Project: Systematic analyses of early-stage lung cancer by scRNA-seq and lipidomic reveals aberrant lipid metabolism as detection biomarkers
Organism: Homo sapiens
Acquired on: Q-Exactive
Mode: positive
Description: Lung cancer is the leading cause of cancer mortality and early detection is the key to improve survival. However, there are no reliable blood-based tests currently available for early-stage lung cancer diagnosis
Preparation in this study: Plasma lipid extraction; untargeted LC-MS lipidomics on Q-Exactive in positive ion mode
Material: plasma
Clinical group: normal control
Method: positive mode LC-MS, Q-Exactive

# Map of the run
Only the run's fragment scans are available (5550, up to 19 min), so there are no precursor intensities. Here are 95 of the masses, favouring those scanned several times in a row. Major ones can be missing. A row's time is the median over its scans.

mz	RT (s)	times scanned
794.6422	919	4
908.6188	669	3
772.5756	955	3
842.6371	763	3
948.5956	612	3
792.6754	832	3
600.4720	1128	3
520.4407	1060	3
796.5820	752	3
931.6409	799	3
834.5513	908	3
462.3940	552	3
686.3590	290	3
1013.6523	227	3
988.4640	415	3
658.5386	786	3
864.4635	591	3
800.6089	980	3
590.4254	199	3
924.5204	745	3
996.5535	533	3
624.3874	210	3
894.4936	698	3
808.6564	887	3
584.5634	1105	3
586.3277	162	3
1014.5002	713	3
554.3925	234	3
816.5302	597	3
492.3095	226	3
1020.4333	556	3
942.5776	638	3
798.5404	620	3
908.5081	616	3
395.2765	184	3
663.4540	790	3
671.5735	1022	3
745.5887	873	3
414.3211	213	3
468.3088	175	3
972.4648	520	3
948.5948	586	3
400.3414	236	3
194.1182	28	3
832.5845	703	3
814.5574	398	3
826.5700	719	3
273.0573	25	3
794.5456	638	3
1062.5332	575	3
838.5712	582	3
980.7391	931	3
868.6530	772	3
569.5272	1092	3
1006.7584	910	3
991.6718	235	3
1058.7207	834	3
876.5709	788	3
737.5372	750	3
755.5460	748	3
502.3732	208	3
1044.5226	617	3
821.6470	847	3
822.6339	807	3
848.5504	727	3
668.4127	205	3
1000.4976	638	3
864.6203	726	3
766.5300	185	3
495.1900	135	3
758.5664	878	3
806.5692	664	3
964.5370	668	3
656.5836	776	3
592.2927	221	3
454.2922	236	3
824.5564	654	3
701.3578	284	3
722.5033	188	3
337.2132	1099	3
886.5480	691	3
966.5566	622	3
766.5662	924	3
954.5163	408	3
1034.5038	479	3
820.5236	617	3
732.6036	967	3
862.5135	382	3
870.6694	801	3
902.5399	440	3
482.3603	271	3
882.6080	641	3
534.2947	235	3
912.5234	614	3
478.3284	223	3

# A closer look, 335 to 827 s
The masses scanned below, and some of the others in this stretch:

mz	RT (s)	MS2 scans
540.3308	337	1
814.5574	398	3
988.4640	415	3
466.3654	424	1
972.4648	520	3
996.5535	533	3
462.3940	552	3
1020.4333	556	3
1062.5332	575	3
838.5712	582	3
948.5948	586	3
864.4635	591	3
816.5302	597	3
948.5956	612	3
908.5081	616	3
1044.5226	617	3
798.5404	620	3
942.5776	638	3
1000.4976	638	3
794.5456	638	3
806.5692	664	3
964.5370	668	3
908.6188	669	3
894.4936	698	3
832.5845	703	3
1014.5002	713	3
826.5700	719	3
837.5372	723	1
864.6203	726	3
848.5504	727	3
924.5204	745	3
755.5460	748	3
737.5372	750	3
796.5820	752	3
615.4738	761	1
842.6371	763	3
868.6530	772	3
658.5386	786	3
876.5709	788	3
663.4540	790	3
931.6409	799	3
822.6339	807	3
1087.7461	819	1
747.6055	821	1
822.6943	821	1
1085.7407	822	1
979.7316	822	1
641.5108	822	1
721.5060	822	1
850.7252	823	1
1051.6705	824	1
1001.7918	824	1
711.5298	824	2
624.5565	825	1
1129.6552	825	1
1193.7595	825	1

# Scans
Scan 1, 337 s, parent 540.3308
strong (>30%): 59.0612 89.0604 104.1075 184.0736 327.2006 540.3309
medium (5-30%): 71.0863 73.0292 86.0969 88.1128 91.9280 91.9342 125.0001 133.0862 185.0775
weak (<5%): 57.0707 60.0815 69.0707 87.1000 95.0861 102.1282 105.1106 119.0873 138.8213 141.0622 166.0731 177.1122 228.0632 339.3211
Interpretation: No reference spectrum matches. No confident formula. Small ions: 119.0873 C9H11+, 104.1075 C5H14NO+, 102.1282 C6H16N+, 95.0861 C7H11+, 89.0604 C4H9O2+, 88.1128 C5H14N+, 86.0969 C5H12N+, 73.0292 C3H5O2+, 71.0863 C5H11+, 60.0815 C3H10N+, 59.0612 C2H7N2+, 57.0707 C4H9+. Often a marker: 104.1075 (choline), 89.0604 (polyethylene glycol unit); isomers are possible.

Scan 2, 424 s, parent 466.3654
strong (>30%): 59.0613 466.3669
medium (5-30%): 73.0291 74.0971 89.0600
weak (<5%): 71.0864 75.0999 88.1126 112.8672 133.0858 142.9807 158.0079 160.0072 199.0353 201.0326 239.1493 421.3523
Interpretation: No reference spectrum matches. No confident formula. Small ions: 89.0600 C4H9O2+, 88.1126 C5H14N+, 74.0971 C4H12N+, 73.0291 C3H5O2+, 71.0864 C5H11+, 59.0613 C2H7N2+. Often a marker: 89.0600 (polyethylene glycol unit); isomers are possible.

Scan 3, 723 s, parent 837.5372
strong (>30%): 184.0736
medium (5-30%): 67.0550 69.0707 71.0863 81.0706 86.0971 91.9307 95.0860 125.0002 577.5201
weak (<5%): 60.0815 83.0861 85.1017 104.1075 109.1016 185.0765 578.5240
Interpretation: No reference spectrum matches. No confident formula. Small ions: 95.0860 C7H11+, 86.0971 C5H12N+, 81.0706 C6H9+, 71.0863 C5H11+, 69.0707 C5H9+, 67.0550 C5H7+.

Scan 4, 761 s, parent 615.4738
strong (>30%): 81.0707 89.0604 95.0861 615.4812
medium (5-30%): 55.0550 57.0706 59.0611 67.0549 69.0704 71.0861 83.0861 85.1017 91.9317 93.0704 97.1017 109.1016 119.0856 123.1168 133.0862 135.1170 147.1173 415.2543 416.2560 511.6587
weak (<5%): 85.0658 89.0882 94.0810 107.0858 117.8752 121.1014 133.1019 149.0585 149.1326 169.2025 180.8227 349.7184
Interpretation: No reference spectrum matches. No confident formula. Small ions: 147.1173 C11H15+, 133.1019 C10H13+, 121.1014 C9H13+, 119.0856 C9H11+, 109.1016 C8H13+, 107.0858 C8H11+, 97.1017 C7H13+, 95.0861 C7H11+, 93.0704 C7H9+, 89.0604 C4H9O2+, 85.1017 C6H13+, 85.0658 C5H9O+, 83.0861 C6H11+, 81.0707 C6H9+, 71.0861 C5H11+, 69.0704 C5H9+, 67.0549 C5H7+, 59.0611 C2H7N2+, 57.0706 C4H9+, 55.0550 C4H7+. Often a marker: 89.0604 (polyethylene glycol unit); isomers are possible.

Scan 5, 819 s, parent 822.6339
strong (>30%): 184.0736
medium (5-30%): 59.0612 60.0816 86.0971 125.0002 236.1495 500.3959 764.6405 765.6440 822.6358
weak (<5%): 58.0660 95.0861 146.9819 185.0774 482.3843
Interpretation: Probably PC O-40:5, C48H88NO7P, as [M+H]+. Estimated probability 0.84.
Peaks:
  60.0816 = C3H10N+
  86.0971 = C5H12N+
  125.0002 = C2H6O4P+
  822.6358 = C48H89NO7P+ precursor

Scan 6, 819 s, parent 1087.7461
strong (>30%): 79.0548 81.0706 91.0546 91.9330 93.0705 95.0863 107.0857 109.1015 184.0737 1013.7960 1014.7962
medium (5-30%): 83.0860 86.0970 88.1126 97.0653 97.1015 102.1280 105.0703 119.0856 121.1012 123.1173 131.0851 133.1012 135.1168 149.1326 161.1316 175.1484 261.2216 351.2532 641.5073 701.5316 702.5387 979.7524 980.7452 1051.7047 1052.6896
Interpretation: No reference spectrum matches. No confident formula. Small ions: 123.1173 C9H15+, 109.1015 C8H13+, 107.0857 C8H11+, 105.0703 C8H9+, 102.1280 C6H16N+, 97.1015 C7H13+, 95.0863 C7H11+, 93.0705 C7H9+, 91.0546 C7H7+, 88.1126 C5H14N+, 86.0970 C5H12N+, 83.0860 C6H11+, 81.0706 C6H9+, 79.0548 C6H7+. Often a marker: 91.0546 (benzyl or tropylium); isomers are possible.

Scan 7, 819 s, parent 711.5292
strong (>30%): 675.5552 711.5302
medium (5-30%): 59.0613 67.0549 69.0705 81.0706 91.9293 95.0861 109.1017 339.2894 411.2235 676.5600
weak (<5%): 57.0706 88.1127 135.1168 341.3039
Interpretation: Best ion formula, uncertain: C41H76O7P+. Another ion of the same compound would help confirm this. Much of the strong signal is not assigned to this ion.

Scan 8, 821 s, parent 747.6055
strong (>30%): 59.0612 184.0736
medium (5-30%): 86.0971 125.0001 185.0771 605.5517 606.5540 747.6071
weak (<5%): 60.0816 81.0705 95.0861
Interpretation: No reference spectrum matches. No confident formula. Small ions: 86.0971 C5H12N+, 59.0612 C2H7N2+.

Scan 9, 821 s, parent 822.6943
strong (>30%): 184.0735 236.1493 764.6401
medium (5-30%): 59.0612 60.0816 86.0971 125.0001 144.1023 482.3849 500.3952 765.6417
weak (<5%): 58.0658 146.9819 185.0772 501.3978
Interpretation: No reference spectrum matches. No confident formula. Small ions: 86.0971 C5H12N+, 60.0816 C3H10N+, 59.0612 C2H7N2+.

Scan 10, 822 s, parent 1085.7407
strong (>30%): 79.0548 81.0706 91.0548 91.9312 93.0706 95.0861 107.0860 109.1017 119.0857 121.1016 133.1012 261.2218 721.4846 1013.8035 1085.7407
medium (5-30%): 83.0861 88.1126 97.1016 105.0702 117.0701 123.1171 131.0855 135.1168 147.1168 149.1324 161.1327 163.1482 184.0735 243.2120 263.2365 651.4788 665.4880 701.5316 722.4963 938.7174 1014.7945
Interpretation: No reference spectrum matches. No confident formula. Small ions: 123.1171 C9H15+, 121.1016 C9H13+, 119.0857 C9H11+, 117.0701 C9H9+, 109.1017 C8H13+, 107.0860 C8H11+, 105.0702 C8H9+, 97.1016 C7H13+, 95.0861 C7H11+, 93.0706 C7H9+, 91.0548 C7H7+, 88.1126 C5H14N+, 83.0861 C6H11+, 81.0706 C6H9+, 79.0548 C6H7+. Often a marker: 91.0548 (benzyl or tropylium); isomers are possible.

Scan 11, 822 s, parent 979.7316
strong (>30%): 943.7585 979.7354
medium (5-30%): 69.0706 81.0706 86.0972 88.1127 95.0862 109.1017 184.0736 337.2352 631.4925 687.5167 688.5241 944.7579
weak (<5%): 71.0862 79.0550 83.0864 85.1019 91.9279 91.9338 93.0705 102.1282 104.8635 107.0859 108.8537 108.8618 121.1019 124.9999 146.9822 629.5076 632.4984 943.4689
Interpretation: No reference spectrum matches. No confident formula. Precursor loses HCl to 943.7585. Small ions: 109.1017 C8H13+, 95.0862 C7H11+, 88.1127 C5H14N+, 86.0972 C5H12N+, 83.0864 C6H11+, 81.0706 C6H9+, 79.0550 C6H7+, 71.0862 C5H11+, 69.0706 C5H9+.

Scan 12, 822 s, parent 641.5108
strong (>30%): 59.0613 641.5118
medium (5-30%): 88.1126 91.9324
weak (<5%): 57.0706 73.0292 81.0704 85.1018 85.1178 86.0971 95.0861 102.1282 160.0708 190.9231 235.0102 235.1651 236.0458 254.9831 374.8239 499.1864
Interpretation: Best ion formula, uncertain: C39H70NaO5+. This scan alone may not settle the call.

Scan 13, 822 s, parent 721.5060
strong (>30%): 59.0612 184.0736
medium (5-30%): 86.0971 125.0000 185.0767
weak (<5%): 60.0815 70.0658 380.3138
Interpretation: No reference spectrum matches. No confident formula. Small ions: 86.0971 C5H12N+, 59.0612 C2H7N2+.

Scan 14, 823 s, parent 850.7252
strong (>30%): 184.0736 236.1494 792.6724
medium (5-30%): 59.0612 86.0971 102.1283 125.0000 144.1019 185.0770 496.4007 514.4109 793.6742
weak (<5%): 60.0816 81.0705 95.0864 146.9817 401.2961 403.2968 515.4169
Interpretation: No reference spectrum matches. No confident formula. Small ions: 102.1283 C6H16N+, 86.0971 C5H12N+, 59.0612 C2H7N2+.

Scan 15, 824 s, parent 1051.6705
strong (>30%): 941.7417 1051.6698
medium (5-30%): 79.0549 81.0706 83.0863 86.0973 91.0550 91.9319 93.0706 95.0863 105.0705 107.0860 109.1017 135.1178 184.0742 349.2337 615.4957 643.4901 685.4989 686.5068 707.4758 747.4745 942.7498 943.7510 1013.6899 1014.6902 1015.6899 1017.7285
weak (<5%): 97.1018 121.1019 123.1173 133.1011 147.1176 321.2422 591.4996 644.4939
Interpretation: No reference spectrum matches. No confident formula. Small ions: 147.1176 C11H15+, 135.1178 C10H15+, 123.1173 C9H15+, 121.1019 C9H13+, 109.1017 C8H13+, 107.0860 C8H11+, 105.0705 C8H9+, 97.1018 C7H13+, 95.0863 C7H11+, 93.0706 C7H9+, 91.0550 C7H7+, 86.0973 C5H12N+, 83.0863 C6H11+, 81.0706 C6H9+, 79.0549 C6H7+. Often a marker: 91.0550 (benzyl or tropylium); isomers are possible.

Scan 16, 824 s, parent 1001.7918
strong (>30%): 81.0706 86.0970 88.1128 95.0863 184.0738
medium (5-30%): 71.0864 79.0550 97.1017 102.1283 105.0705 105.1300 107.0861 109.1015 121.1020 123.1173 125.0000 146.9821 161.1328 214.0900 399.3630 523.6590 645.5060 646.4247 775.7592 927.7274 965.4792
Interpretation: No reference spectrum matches. No confident formula. Small ions: 123.1173 C9H15+, 121.1020 C9H13+, 109.1015 C8H13+, 107.0861 C8H11+, 105.0705 C8H9+, 102.1283 C6H16N+, 97.1017 C7H13+, 95.0863 C7H11+, 88.1128 C5H14N+, 86.0970 C5H12N+, 81.0706 C6H9+, 79.0550 C6H7+, 71.0864 C5H11+.

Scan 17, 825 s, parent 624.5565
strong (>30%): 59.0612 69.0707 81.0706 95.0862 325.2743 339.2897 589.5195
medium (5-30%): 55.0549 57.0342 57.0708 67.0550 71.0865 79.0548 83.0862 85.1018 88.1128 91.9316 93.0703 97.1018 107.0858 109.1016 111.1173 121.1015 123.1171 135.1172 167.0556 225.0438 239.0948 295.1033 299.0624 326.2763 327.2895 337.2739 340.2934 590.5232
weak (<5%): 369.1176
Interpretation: Ion formula C38H74NO5+; adduct and structure open. Estimated probability 0.98. Likely class: Glycerolipids.
Peaks:
  55.0549 = C4H7+
  57.0342 = C3H5O+
  57.0708 = C4H9+
  67.0550 = C5H7+
  69.0707 = C5H9+
  71.0865 = C5H11+
  79.0548 = C6H7+
  81.0706 = C6H9+
  83.0862 = C6H11+
  85.1018 = C6H13+
  93.0703 = C7H9+
  95.0862 = C7H11+
  97.1018 = C7H13+
  107.0858 = C8H11+
  109.1016 = C8H13+
  111.1173 = C8H15+
  121.1015 = C9H13+
  123.1171 = C9H15+
  135.1172 = C10H15+
  325.2743 = C20H37O3+
  327.2895 = C20H39O3+
  337.2739 = C21H37O3+
  339.2897 = C21H39O3+
  589.5195 = C38H69O4+ (H2O + NH3 lost)

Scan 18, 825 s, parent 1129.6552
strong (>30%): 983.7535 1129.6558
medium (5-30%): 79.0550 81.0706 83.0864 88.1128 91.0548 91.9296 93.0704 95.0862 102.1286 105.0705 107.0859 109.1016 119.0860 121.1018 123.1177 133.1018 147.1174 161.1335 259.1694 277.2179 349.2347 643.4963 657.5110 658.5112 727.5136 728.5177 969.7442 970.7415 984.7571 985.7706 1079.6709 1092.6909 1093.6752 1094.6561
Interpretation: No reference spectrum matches. No confident formula. Small ions: 161.1335 C12H17+, 147.1174 C11H15+, 133.1018 C10H13+, 123.1177 C9H15+, 121.1018 C9H13+, 119.0860 C9H11+, 109.1016 C8H13+, 107.0859 C8H11+, 105.0705 C8H9+, 102.1286 C6H16N+, 95.0862 C7H11+, 93.0704 C7H9+, 91.0548 C7H7+, 88.1128 C5H14N+, 83.0864 C6H11+, 81.0706 C6H9+, 79.0550 C6H7+. Often a marker: 91.0548 (benzyl or tropylium); isomers are possible.

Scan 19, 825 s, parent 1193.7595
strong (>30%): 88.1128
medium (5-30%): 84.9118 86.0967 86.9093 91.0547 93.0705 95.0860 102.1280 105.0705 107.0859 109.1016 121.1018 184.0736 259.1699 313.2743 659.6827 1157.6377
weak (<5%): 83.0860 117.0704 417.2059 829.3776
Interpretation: Best ion formula, uncertain: C64H109N2O18+. This scan alone may not settle the call. Estimated probability 0.71.
Peaks:
  83.0860 = C6H11+
  86.0967 = C5H12N+
  88.1128 = C5H14N+
  91.0547 = C7H7+
  93.0705 = C7H9+
  95.0860 = C7H11+
  102.1280 = C6H16N+
  105.0705 = C8H9+
  107.0859 = C8H11+
  109.1016 = C8H13+
  117.0704 = C9H9+
  121.1018 = C9H13+
  259.1699 = C17H23O2+
  313.2743 = C19H37O3+

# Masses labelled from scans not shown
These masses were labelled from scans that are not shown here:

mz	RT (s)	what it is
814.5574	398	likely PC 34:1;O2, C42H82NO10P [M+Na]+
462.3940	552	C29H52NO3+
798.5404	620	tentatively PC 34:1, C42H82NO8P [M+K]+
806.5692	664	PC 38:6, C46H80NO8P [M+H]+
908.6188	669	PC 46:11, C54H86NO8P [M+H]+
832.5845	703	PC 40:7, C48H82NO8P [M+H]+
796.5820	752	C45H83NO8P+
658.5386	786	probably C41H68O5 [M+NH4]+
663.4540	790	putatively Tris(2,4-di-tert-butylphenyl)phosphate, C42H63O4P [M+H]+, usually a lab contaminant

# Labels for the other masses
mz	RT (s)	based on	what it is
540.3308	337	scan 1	unassigned
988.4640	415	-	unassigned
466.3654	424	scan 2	unassigned
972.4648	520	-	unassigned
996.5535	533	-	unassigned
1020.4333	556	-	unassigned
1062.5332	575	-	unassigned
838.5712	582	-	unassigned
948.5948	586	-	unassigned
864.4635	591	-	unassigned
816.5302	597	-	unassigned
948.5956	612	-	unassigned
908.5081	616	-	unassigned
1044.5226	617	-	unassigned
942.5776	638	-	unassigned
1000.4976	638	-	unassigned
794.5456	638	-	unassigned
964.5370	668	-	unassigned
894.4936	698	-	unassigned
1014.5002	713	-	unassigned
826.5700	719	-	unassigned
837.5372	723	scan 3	unassigned
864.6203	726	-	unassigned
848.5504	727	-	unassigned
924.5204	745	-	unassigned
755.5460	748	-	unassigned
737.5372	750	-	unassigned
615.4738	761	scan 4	unassigned
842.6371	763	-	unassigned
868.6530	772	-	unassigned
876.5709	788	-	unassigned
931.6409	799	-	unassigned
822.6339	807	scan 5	likely PC O-40:5, C48H88NO7P [M+H]+
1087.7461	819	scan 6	unassigned
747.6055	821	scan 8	unassigned
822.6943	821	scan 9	unassigned
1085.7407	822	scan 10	unassigned
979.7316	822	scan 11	unassigned
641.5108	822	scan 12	tentatively C39H70NaO5+
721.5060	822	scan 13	unassigned
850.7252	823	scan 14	unassigned
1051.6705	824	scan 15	unassigned
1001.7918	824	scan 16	unassigned
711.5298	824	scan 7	tentatively C41H76O7P+ (the spectrum may be mixed)
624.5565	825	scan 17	C38H74NO5+
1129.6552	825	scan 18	unassigned
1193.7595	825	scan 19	tentatively C64H109N2O18+